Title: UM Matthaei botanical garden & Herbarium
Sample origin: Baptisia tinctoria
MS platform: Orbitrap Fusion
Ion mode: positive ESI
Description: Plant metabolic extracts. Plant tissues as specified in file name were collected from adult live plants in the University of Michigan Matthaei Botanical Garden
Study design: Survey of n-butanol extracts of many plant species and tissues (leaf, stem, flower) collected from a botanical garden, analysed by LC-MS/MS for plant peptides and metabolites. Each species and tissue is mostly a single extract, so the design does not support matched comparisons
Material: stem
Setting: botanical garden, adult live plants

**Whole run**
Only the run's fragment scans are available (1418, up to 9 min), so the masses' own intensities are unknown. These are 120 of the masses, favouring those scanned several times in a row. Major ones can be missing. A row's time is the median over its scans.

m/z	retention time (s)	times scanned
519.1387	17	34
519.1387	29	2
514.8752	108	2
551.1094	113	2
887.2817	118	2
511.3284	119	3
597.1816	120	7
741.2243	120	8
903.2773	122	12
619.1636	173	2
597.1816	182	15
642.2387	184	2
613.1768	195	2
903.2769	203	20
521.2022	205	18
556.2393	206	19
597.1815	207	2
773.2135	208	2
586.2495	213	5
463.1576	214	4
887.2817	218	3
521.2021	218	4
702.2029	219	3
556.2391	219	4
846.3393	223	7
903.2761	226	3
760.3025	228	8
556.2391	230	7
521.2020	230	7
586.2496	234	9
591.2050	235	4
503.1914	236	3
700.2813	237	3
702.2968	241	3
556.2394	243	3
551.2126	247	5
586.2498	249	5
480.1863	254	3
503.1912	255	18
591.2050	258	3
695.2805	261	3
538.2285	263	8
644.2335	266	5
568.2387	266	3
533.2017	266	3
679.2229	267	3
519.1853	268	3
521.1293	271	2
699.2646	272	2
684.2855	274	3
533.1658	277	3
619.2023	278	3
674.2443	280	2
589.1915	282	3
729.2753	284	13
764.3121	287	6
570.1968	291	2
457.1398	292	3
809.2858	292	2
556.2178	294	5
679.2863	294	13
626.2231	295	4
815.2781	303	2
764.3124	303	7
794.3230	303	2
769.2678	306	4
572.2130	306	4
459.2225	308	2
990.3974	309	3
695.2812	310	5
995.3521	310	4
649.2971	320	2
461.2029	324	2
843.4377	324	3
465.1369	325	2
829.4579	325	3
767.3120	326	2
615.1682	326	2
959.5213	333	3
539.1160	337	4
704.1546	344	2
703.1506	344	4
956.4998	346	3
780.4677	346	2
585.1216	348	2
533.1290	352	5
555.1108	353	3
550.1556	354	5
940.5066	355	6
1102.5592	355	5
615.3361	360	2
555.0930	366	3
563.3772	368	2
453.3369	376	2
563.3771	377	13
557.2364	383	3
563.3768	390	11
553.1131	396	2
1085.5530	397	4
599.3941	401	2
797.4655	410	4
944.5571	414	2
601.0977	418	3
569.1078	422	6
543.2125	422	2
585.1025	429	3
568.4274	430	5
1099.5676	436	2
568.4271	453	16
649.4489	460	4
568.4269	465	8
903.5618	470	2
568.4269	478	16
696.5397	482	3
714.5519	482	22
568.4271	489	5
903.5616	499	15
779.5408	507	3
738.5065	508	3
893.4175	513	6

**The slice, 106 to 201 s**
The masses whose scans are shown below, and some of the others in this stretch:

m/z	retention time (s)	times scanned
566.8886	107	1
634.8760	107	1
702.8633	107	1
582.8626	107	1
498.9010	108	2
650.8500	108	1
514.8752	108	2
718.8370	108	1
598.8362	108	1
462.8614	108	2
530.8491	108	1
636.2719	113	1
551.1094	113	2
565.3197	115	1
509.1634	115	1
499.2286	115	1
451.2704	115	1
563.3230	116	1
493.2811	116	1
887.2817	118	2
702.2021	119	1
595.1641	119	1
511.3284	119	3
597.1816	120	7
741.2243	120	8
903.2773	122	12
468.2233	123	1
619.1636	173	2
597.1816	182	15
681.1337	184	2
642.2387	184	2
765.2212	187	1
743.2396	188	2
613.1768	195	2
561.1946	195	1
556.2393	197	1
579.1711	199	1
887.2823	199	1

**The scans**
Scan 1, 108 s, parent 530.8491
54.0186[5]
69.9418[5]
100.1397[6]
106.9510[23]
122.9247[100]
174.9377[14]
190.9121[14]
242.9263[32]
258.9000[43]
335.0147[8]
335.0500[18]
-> Reads as inorganic or metal-containing ion.

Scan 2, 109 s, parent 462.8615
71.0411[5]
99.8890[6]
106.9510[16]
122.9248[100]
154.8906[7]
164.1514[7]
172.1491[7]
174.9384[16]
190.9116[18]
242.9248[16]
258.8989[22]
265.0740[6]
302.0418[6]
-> Reads as inorganic or metal-containing ion.

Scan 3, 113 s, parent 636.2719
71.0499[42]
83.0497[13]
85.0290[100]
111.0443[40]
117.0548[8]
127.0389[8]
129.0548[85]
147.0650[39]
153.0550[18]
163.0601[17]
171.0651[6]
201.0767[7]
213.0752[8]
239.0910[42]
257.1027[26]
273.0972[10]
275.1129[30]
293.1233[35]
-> Fragment formulas: 239.0910 C12H15O5+, 147.0650 C6H11O4+, 129.0548 C6H9O3+, 111.0443 C6H7O2+, 85.0290 C4H5O2+, 71.0499 C4H7O+. Ion C24H46NO18+, likely [M+NH4]+ of C24H42O18; structure open.

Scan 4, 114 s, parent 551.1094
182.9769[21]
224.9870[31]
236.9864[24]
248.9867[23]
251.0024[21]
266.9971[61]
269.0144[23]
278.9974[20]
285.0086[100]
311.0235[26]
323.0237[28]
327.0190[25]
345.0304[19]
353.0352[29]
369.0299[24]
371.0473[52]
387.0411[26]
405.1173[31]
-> Losses from the precursor: C6H12O6 to 371.0473.

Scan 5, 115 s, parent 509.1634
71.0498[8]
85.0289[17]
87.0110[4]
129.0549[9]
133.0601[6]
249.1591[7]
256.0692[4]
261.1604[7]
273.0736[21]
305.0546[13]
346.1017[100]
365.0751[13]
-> Low-mass fragments fit 129.0549 C6H9O3+, 85.0289 C4H5O2+.

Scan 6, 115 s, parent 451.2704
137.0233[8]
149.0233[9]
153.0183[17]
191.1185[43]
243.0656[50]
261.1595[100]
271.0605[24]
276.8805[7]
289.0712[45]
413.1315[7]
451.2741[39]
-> Peaks explained: 261.1595 C15H21N2O2+, 191.1185 C11H15N2O+, 149.0233 C8H5O3+, 137.0233 C7H5O3+. Ion formula probably C26H35N4O3+.

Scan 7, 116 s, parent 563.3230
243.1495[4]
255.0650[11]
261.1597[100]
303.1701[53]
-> Assigned product ions: 303.1701 C17H23N2O3+, 261.1597 C15H21N2O2+. Ion formula probably C32H43N4O5+.
Ranked candidates for C32H42N4O5 [M+H]+:
  O=CNc1cc(C(O)CNCCCCCCOCCCCc2cccc(NC(=O)Nc3ccccc3)c2)ccc1O 0.14
  not listed 0.86

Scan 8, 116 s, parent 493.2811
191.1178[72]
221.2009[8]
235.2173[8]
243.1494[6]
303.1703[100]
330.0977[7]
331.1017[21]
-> Fragment formulas: 303.1703 C17H23N2O3+, 235.2173 C15H27N2+, 221.2009 C14H25N2+, 191.1178 C11H15N2O+. Ion formula probably C28H37N4O4+.

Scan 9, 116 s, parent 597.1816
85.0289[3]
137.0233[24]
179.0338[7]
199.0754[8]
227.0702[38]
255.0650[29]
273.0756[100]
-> Peaks explained: 273.0756 C15H13O5+, 255.0650 C15H11O4+, 227.0702 C14H11O3+, 137.0233 C7H5O3+. The ion is C27H33O15+.

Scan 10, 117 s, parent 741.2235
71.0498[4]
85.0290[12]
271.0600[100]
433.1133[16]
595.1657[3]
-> Fragment formulas: 433.1133 C21H21O10+, 271.0600 C15H11O5+, 85.0290 C4H5O2+. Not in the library, but it fragments like Kaempferol 3-O-neohesperidoside 7-O-glucoside (CC1OC(OC2C(Oc3c(-c4ccc(O)cc4)oc4cc(OC5OC(CO)C(O)C(O)C5O)cc(O)c4c3=O)OC(CO)C(O)C2O)C(O)C(O)C1O) offset by -15.9949 = -O. That gives C33H40O19 ([M+H]+). Most simply one oxygen fewer (a deoxy form), position undetermined.

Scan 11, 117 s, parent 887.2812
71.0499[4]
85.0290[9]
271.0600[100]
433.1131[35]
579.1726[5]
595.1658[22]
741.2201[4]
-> Assigned ions: 433.1131 C21H21O10+, 271.0600 C15H11O5+. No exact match. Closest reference: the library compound, CC1OC(OCC2OC(Oc3c(-c4ccc(O)cc4)oc4cc(OC5OC(CO)C(O)C(O)C5OC5OC(C)C(O)C(O)C5O)cc(O)c4c3=O)C(O)C(O)C2O)C(O)C(O)C1O ([M+H]+ 903.2765), shifted by -15.9949 (-O). That gives C39H50O23 ([M+H]+). Suggests one oxygen fewer (a deoxy form). The formula is firmer than the structure.

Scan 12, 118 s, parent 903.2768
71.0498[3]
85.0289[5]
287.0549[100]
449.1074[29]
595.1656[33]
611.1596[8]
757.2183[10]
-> Assigned ions: 595.1656 C27H31O15+, 449.1074 C21H21O11+, 287.0549 C15H11O6+. Ion C39H51O24+, likely [M+H]+ of C39H50O24; structure open. Likely class: Flavonoids.

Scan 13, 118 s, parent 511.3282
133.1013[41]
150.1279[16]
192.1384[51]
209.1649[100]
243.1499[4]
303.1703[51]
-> Ranked ion formulas (unconfirmed): C29H43N4O4+ 0.34. Low-mass fragments fit 150.1279 C10H16N+, 133.1013 C10H13+.

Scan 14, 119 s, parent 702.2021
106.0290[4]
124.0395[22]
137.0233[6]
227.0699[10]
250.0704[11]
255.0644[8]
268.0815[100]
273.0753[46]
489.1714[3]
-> Assigned product ions: 273.0753 C15H13O5+, 268.0815 C12H14NO6+. Ion formula probably C33H36NO16+.

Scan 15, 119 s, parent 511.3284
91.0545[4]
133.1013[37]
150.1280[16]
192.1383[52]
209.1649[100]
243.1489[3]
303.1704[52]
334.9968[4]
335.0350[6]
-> Ranked ion formulas (unconfirmed): C29H43N4O4+ 0.11. Low-mass fragments fit 150.1280 C10H16N+, 133.1013 C10H13+.

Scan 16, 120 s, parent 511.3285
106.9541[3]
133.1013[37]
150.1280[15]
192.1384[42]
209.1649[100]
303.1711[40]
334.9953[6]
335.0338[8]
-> Ranked ion formulas (unconfirmed): C29H43N4O4+ 0.09. Low-mass fragments fit 150.1280 C10H16N+, 133.1013 C10H13+.

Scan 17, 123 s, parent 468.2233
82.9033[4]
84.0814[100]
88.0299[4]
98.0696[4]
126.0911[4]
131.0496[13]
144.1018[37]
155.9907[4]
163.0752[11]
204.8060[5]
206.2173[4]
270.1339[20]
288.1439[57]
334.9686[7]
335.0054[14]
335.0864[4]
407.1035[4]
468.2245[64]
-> Ion formula probably C23H34NO9+. Another ion of the same compound would help confirm this.

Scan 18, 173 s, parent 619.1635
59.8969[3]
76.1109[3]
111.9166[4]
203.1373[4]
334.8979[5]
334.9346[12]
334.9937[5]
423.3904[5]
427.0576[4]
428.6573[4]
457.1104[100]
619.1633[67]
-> The ion is C27H32NaO15+.

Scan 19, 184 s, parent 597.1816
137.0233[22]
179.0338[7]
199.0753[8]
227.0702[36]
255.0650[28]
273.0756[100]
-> Assigned product ions: 273.0756 C15H13O5+, 255.0650 C15H11O4+, 227.0702 C14H11O3+, 199.0753 C13H11O2+, 179.0338 C9H7O4+, 137.0233 C7H5O3+. The ion is C27H33O15+.

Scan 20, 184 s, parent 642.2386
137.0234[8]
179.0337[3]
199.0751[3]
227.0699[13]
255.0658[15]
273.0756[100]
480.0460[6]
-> Assigned product ions: 273.0756 C15H13O5+, 255.0658 C15H11O4+, 227.0699 C14H11O3+, 137.0234 C7H5O3+. Ion C29H40NO15+, likely [M+NH4]+ of C29H36O15; structure open.

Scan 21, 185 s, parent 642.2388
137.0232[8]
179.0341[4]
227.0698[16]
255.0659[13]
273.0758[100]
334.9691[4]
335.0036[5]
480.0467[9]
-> Fragment formulas: 273.0758 C15H13O5+, 255.0659 C15H11O4+, 227.0698 C14H11O3+. Ion C29H40NO15+, likely [M+NH4]+ of C29H36O15; structure open.

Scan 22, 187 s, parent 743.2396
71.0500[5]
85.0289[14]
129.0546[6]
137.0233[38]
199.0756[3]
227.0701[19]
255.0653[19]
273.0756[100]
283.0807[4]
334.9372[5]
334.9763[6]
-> Assigned product ions: 273.0756 C15H13O5+, 255.0653 C15H11O4+, 137.0233 C7H5O3+. The ion is C33H43O19+. Likely class: Flavonoids.

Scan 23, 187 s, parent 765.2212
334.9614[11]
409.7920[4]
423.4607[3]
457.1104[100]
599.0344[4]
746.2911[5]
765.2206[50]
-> Tentatively Troxerutin, CC1OC(OCC2OC(Oc3c(-c4ccc(OCCO)c(OCCO)c4)oc4cc(OCCO)cc(O)c4c3=O)C(O)C(O)C2O)C(O)C(O)C1O or a related isomer (C33H42O19, [M+Na]+).

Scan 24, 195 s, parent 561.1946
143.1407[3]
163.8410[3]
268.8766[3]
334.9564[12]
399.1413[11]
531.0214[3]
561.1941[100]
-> Ion formula probably C26H34NaO12+.

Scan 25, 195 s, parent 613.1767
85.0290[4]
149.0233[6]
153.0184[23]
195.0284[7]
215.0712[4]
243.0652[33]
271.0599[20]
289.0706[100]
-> Peaks explained: 289.0706 C15H13O6+, 243.0652 C14H11O4+. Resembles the [M+H]+ spectrum of Quercetin 3-O-sophoroside (O=c1c(OC2OC(CO)C(O)C(O)C2OC2OC(CO)C(O)C(O)C2O)c(-c2ccc(O)c(O)c2)oc2cc(O)cc(O)c12, m/z 627.1556); the precursor differs by +H2 -O. So [M+H]+ of C27H32O16. Most simply a carbonyl reduced to CH2, position undetermined. The formula is firmer than the structure.

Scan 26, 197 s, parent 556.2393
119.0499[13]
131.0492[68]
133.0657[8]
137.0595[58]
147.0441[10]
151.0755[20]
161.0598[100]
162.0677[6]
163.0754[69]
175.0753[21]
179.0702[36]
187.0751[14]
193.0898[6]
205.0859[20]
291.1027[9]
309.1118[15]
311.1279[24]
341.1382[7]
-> Fragment formulas: 163.0754 C10H11O2+, 161.0598 C10H9O2+, 131.0492 C9H7O+. Tentatively COc1cc(C(OC2OC(CO)C(O)C(O)C2O)C(CO)Oc2ccc(C=CCO)cc2OC)ccc1O or a related isomer (C26H34O12, [M+NH4]+).

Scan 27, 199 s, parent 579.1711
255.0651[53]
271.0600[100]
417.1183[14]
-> Fragment formulas: 417.1183 C21H21O9+, 271.0600 C15H11O5+, 255.0651 C15H11O4+. Likely Rhoifolin, CC1OC(OC2C(Oc3cc(O)c4c(=O)cc(-c5ccc(O)cc5)oc4c3)OC(CO)C(O)C2O)C(O)C(O)C1O or a close isomer (C27H30O14, [M+H]+).
Ranked candidates for C27H30O14 [M+H]+:
  Rhoifolin, CC1OC(OC2C(Oc3cc(O)c4c(=O)cc(-c5ccc(O)cc5)oc4c3)OC(CO)C(O)C2O)C(O)C(O)C1O 0.30
  CC1OC(Oc2cc(O)c3c(=O)cc(-c4ccc(O)cc4)oc3c2)C(OC2OC(CO)C(O)C(O)C2O)C(O)C1O 0.06
  Isorhoifolin, CC1OC(OCC2OC(Oc3cc(O)c4c(=O)cc(-c5ccc(O)cc5)oc4c3)C(O)C(O)C2O)C(O)C(O)C1O 0.05
  CC1OC(Oc2cc(O)c3c(=O)cc(-c4ccc(O)cc4)oc3c2)C(O)C(O)C1OC1OC(CO)C(O)C(O)C1O 0.03
  not listed 0.56

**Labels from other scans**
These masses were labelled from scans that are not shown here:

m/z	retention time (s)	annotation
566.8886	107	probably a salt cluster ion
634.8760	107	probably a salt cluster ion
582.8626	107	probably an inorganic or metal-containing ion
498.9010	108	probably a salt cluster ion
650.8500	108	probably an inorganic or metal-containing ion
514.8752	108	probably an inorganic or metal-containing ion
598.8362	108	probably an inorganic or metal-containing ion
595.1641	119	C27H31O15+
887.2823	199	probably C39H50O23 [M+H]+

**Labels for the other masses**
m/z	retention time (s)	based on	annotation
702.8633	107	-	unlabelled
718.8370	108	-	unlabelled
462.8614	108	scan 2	probably an inorganic or metal-containing ion
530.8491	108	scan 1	probably an inorganic or metal-containing ion
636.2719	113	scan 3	probably C24H42O18 [M+NH4]+
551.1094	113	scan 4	unlabelled
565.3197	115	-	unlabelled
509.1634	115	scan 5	unlabelled
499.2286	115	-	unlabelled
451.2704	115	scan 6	tentatively C26H35N4O3+
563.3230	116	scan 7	tentatively C32H43N4O5+
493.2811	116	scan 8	tentatively C28H37N4O4+
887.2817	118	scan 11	probably C39H50O23 [M+H]+
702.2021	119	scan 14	tentatively C33H36NO16+
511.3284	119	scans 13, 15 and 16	unlabelled
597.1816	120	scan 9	C27H33O15+
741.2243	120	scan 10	probably C33H40O19 [M+H]+
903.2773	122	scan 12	probably C39H50O24 [M+H]+
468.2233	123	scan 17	tentatively C23H34NO9+
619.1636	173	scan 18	C27H32NaO15+
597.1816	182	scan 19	C27H33O15+
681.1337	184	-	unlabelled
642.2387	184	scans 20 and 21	probably C29H36O15 [M+NH4]+
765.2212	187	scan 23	tentatively Troxerutin or an isomer, C33H42O19 [M+Na]+
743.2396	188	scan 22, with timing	probably [M+H]+ of the molecule that gives 765.2212 (tentatively Troxerutin or an isomer)
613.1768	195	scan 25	probably C27H32O16 [M+H]+
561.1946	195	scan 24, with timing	probably [M+Na]+ of the molecule that gives 556.2393 (C26H34O12)
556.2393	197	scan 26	tentatively COc1cc(C(OC2OC(CO)C(O)C(O)C2O)C(CO)Oc2ccc(C=CCO)cc2OC)ccc1O or an isomer, C26H34O12 [M+NH4]+
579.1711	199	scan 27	likely Rhoifolin or an isomer, C27H30O14 [M+H]+

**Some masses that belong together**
- At 187 s, 2 masses probably come from one molecule, tentatively Troxerutin or an isomer (C33H42O19): 765.2212 [M+Na]+ and 743.2396 [M+H]+.
- At 197 s, 2 masses probably come from one molecule, tentatively COc1cc(C(OC2OC(CO)C(O)C(O)C2O)C(CO)Oc2ccc(C=CCO)cc2OC)ccc1O or an isomer (C26H34O12): 556.2393 [M+NH4]+ and 561.1946 [M+Na]+.